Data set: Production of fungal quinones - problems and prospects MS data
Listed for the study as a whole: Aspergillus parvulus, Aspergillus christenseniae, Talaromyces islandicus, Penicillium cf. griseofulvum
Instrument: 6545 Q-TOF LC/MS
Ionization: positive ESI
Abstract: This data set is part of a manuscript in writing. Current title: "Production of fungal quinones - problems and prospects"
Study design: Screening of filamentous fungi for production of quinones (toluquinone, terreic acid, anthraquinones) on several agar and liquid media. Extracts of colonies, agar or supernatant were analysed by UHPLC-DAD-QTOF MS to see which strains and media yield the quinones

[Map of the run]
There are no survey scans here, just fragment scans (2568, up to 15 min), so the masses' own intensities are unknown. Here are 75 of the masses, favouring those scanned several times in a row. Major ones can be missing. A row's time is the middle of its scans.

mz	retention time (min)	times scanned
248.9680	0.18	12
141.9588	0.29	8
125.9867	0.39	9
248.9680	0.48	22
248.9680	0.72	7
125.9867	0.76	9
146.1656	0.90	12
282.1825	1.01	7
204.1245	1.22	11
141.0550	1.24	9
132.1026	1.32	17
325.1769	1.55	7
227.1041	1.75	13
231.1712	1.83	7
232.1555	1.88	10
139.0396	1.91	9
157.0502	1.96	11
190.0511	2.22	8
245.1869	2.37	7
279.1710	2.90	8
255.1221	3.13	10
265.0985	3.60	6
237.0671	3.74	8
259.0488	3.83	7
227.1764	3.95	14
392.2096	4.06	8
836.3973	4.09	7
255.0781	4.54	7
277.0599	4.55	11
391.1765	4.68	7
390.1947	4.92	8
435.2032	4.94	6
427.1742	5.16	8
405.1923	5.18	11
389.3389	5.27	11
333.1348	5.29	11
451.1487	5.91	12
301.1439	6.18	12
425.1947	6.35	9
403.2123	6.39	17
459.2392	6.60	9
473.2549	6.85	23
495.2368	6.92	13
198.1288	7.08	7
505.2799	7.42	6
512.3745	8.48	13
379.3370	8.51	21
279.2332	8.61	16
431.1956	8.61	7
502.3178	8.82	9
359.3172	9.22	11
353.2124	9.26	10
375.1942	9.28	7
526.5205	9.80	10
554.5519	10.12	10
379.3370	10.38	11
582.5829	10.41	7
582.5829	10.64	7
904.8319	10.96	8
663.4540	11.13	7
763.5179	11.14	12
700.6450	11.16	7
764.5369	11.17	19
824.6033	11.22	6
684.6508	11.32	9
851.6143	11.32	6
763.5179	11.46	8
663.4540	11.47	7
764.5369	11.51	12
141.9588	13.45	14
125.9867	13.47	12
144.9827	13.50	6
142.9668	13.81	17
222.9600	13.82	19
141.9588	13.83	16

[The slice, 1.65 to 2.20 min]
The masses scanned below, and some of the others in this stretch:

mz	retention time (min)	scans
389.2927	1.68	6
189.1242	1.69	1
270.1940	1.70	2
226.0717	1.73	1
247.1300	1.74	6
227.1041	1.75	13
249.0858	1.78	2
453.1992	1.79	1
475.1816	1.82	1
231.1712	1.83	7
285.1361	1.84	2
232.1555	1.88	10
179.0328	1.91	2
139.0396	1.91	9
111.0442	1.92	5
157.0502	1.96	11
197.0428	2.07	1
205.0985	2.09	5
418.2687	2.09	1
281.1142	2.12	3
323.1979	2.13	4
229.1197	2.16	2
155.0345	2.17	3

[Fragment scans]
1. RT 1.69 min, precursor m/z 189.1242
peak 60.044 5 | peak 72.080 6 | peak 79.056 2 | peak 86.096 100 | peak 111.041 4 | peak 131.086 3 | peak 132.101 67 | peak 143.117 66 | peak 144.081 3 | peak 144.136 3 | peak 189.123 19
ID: Assigned product ions: 143.117 C7H15N2O+, 132.101 C6H14NO2+, 86.096 C5H12N+, 72.080 C4H10N+. Likely formula C8H16N2O3 ([M+H]+, ion C8H17N2O3+). Confidence 0.96. Class: Carboxylic acids and derivatives.
Possible structures for C8H16N2O3 [M+H]+ (probability): Gly-Ile, CCC(C)C(NC(=O)CN)C(=O)O, p=15%; Gly-Leu, CC(C)CC(NC(=O)CN)C(=O)O, p=12%; something else, p=73%

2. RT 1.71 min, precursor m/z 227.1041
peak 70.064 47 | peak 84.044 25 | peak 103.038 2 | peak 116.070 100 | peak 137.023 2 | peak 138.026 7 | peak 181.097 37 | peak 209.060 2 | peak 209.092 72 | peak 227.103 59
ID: The precursor loses H2O (water) to 209.092. Diagnostic: 70.064 pyrrolinium (proline/pyrrolidine immonium). [M+H]+ of PyroGlu-Pro (C10H14N2O4); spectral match. C1(C(=O)O)CCCN1C(=O)C1CCC(=O)N1

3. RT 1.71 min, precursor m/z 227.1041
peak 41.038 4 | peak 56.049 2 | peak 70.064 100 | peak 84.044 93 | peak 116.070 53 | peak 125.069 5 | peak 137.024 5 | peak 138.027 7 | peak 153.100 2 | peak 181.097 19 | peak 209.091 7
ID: Diagnostic: 70.064 pyrrolinium (proline/pyrrolidine immonium). [M+H]+, C10H14N2O4, O=C1CCC(C(=O)N2CCCC2C(=O)O)N1, PyroGlu-Pro [level 2]

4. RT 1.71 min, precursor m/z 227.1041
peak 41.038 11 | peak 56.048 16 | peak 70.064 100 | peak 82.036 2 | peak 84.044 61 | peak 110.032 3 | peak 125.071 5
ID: Assigned ions: 84.044 C4H6NO+, 70.064 C4H8N+. Likely formula C10H14N2O4 ([M+H]+, ion C10H15N2O4+). Confidence 0.94. Class: Carboxylic acids and derivatives.
Possible structures for C10H14N2O4 [M+H]+ (probability): Cyclo(Pro-Glu), O=C(O)CCC1NC(=O)C2CCCN2C1=O, p=42%; something else, p=58%

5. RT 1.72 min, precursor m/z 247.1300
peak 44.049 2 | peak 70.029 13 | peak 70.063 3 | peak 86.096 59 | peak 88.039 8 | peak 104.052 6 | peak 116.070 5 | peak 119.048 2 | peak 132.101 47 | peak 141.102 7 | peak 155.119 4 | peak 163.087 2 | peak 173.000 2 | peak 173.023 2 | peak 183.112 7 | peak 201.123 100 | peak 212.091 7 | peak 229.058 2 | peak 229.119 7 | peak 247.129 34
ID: Fragment formulas: 201.123 C9H17N2O3+, 132.101 C6H14NO2+, 86.096 C5H12N+. Likely formula C10H18N2O5 ([M+H]+, ion C10H19N2O5+). Confidence 0.97.
Possible structures for C10H18N2O5 [M+H]+ (probability): beta-Aspartylleucine, CC(C)CC(NC(=O)CC(N)C(=O)O)C(=O)O, p=43%; Asp-Ile, CCC(C)C(NC(=O)C(N)CC(=O)O)C(=O)O, p=3%; something else, p=54%

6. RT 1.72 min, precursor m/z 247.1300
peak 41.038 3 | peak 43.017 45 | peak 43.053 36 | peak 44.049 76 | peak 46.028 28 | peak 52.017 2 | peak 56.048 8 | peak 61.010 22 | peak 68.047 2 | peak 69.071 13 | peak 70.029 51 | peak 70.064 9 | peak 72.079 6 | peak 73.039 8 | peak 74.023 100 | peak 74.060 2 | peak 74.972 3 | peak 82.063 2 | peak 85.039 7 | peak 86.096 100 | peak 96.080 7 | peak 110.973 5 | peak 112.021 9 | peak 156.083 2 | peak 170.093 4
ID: Peaks explained: 86.096 C5H12N+, 74.023 C2H4NO2+, 70.029 C3H4NO+, 44.049 C2H6N+, 43.053 C3H7+, 43.017 C2H3O+. Likely formula C10H18N2O5 ([M+H]+, ion C10H19N2O5+). Confidence 0.99. Class: Carboxylic acids and derivatives.
Possible structures for C10H18N2O5 [M+H]+ (probability): beta-Aspartylleucine, CC(C)CC(NC(=O)CC(N)C(=O)O)C(=O)O, p=38%; Leu-Asp, CC(C)CC(N)C(=O)NC(CC(=O)O)C(=O)O, p=4%; something else, p=58%

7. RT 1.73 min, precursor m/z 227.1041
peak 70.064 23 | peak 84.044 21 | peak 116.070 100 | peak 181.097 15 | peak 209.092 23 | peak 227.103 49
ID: Fragments: 116.070 C5H10NO2+, 70.064 C4H8N+. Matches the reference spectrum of PyroGlu-Pro. Formula C10H14N2O4, ion [M+H]+, structure O=C1CCC(C(=O)N2CCCC2C(=O)O)N1.

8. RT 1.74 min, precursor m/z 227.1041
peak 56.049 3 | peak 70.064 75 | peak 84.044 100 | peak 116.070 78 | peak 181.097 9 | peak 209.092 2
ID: Fragments: 116.070 C5H10NO2+, 84.044 C4H6NO+, 70.064 C4H8N+. C10H14N2O4, seen as [M+H]+. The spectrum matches PyroGlu-Pro, O=C1CCC(C(=O)N2CCCC2C(=O)O)N1 (MSI level 2).

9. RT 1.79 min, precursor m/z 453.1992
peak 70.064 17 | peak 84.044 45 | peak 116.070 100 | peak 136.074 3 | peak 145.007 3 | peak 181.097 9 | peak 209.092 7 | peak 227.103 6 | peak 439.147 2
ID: Elutes with scan 2, and together they fit one molecule, C10H14N2O4, as [M+H]+ there and [2M+H]+ here. Tentatively PyroGlu-Pro, O=C1CCC(C(=O)N2CCCC2C(=O)O)N1 or a related isomer (C10H14N2O4, [2M+H]+). Confidence 0.69. Class: Carboxylic acids and derivatives. This ion alone may not settle the call.

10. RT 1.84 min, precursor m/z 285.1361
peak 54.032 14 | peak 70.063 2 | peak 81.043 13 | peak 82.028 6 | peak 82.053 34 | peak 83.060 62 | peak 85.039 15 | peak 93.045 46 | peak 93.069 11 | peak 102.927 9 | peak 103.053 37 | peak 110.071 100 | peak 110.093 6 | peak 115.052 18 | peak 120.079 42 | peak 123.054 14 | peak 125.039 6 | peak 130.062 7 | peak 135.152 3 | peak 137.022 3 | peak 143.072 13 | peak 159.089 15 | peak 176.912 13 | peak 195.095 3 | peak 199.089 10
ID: Fragment formulas: 110.071 C5H8N3+, 93.045 C5H5N2+, 83.060 C4H7N2+. Best ion formula, uncertain: C15H17N4O2+. Confidence 0.70. Class: Carboxylic acids and derivatives.
Possible structures for C15H16N4O2 [M+H]+ (probability): CYCLO(-HIS-PHE), O=C1NC(Cc2cnc[nH]2)C(=O)NC1Cc1ccccc1, p=49%; something else, p=51%

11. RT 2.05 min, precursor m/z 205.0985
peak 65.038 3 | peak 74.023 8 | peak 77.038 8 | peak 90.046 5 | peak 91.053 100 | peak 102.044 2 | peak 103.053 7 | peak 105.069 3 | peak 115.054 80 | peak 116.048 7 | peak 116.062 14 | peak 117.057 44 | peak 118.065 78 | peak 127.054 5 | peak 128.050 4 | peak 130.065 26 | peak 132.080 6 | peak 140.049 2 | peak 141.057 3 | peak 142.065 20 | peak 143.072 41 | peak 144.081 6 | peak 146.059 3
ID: C11H12N2O2, seen as [M+H]+. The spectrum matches Tryptophan, c1cccc2[nH]cc(CC(N)C(=O)O)c12 (MSI level 2).

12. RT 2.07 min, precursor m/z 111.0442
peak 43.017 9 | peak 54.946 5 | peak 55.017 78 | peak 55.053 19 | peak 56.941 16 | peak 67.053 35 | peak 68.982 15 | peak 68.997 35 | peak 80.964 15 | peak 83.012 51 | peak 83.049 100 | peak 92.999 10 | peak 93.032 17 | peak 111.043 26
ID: Fragment formulas: 83.049 C5H7O+, 55.017 C3H3O+. Best ion formula, uncertain: C6H7O2+. Confidence 0.89.

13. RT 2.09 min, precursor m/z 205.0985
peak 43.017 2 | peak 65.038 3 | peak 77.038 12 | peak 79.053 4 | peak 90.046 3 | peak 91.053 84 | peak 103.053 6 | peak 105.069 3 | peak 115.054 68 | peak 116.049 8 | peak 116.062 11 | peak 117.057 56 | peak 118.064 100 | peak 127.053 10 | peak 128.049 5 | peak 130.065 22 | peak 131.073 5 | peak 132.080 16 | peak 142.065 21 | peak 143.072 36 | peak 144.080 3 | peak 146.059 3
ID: Assigned ions: 118.064 C8H8N+, 91.053 C7H7+. Neutral formula C11H12N2O2 ([M+H]+); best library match Tryptophan, SMILES c1[nH]c2ccccc2c1CC(N)C(=O)O.

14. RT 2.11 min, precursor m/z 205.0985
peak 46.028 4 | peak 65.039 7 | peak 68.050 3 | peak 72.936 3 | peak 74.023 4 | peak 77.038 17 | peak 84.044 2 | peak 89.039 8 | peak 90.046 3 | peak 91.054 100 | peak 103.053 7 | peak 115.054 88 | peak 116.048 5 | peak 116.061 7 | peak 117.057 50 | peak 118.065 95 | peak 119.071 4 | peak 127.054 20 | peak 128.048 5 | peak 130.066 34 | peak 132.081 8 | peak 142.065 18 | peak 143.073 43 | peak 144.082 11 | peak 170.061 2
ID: Assigned ions: 118.065 C8H8N+, 91.054 C7H7+. Tryptophan, C11H12N2O2, [M+H]+, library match (level 2). SMILES NC(Cc1c[nH]c2ccccc12)C(=O)O

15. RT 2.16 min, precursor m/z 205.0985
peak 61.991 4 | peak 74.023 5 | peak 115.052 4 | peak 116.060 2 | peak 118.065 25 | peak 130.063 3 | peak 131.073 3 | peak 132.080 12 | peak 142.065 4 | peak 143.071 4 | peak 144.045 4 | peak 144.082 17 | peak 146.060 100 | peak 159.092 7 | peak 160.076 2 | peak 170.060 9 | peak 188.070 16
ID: Assigned product ions: 188.070 C11H10NO2+, 170.060 C11H8NO+, 159.092 C10H11N2+, 146.060 C9H8NO+, 132.080 C9H10N+, 118.065 C8H8N+. [M+H]+, C11H12N2O2, c12ccccc1c(CC(N)C(=O)O)c[nH]2, Tryptophan [level 2]

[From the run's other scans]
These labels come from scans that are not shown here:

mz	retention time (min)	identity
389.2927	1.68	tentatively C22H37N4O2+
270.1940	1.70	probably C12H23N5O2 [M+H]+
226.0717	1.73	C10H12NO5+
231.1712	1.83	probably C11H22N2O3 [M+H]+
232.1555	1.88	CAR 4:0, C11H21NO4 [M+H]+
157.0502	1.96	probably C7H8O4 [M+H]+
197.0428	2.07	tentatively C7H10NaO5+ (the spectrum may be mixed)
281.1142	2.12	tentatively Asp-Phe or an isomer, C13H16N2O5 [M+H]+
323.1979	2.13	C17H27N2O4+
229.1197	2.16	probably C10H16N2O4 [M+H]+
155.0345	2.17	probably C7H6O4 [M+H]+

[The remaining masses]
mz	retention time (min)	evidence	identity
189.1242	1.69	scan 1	probably C8H16N2O3 [M+H]+
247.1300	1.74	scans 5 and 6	probably C10H18N2O5 [M+H]+
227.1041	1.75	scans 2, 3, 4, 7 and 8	putatively PyroGlu-Pro, C10H14N2O4 [M+H]+
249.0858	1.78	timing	probably [M+Na]+ of the molecule that gives 227.1041 (putatively PyroGlu-Pro)
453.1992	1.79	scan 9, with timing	probably [2M+H]+ of the molecule that gives 227.1041 (putatively PyroGlu-Pro)
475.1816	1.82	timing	probably [2M+Na]+ of the molecule that gives 227.1041 (putatively PyroGlu-Pro)
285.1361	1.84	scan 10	tentatively C15H17N4O2+
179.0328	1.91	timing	probably [M+Na]+ of the molecule that gives 157.0502 (C7H8O4)
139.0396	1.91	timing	probably [M+H-H2O]+ of the molecule that gives 157.0502 (C7H8O4)
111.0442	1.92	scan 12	tentatively C6H7O2+
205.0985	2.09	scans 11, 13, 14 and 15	putatively Tryptophan, C11H12N2O2 [M+H]+
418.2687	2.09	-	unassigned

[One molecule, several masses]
- At 1.75 min, 4 masses probably come from one molecule, putatively PyroGlu-Pro (C10H14N2O4): 227.1041 [M+H]+, 249.0858 [M+Na]+, 453.1992 [2M+H]+ and 475.1816 [2M+Na]+.
- At 1.96 min, 3 masses probably come from one molecule, C7H8O4: 157.0502 [M+H]+, 179.0328 [M+Na]+ and 139.0396 [M+H-H2O]+.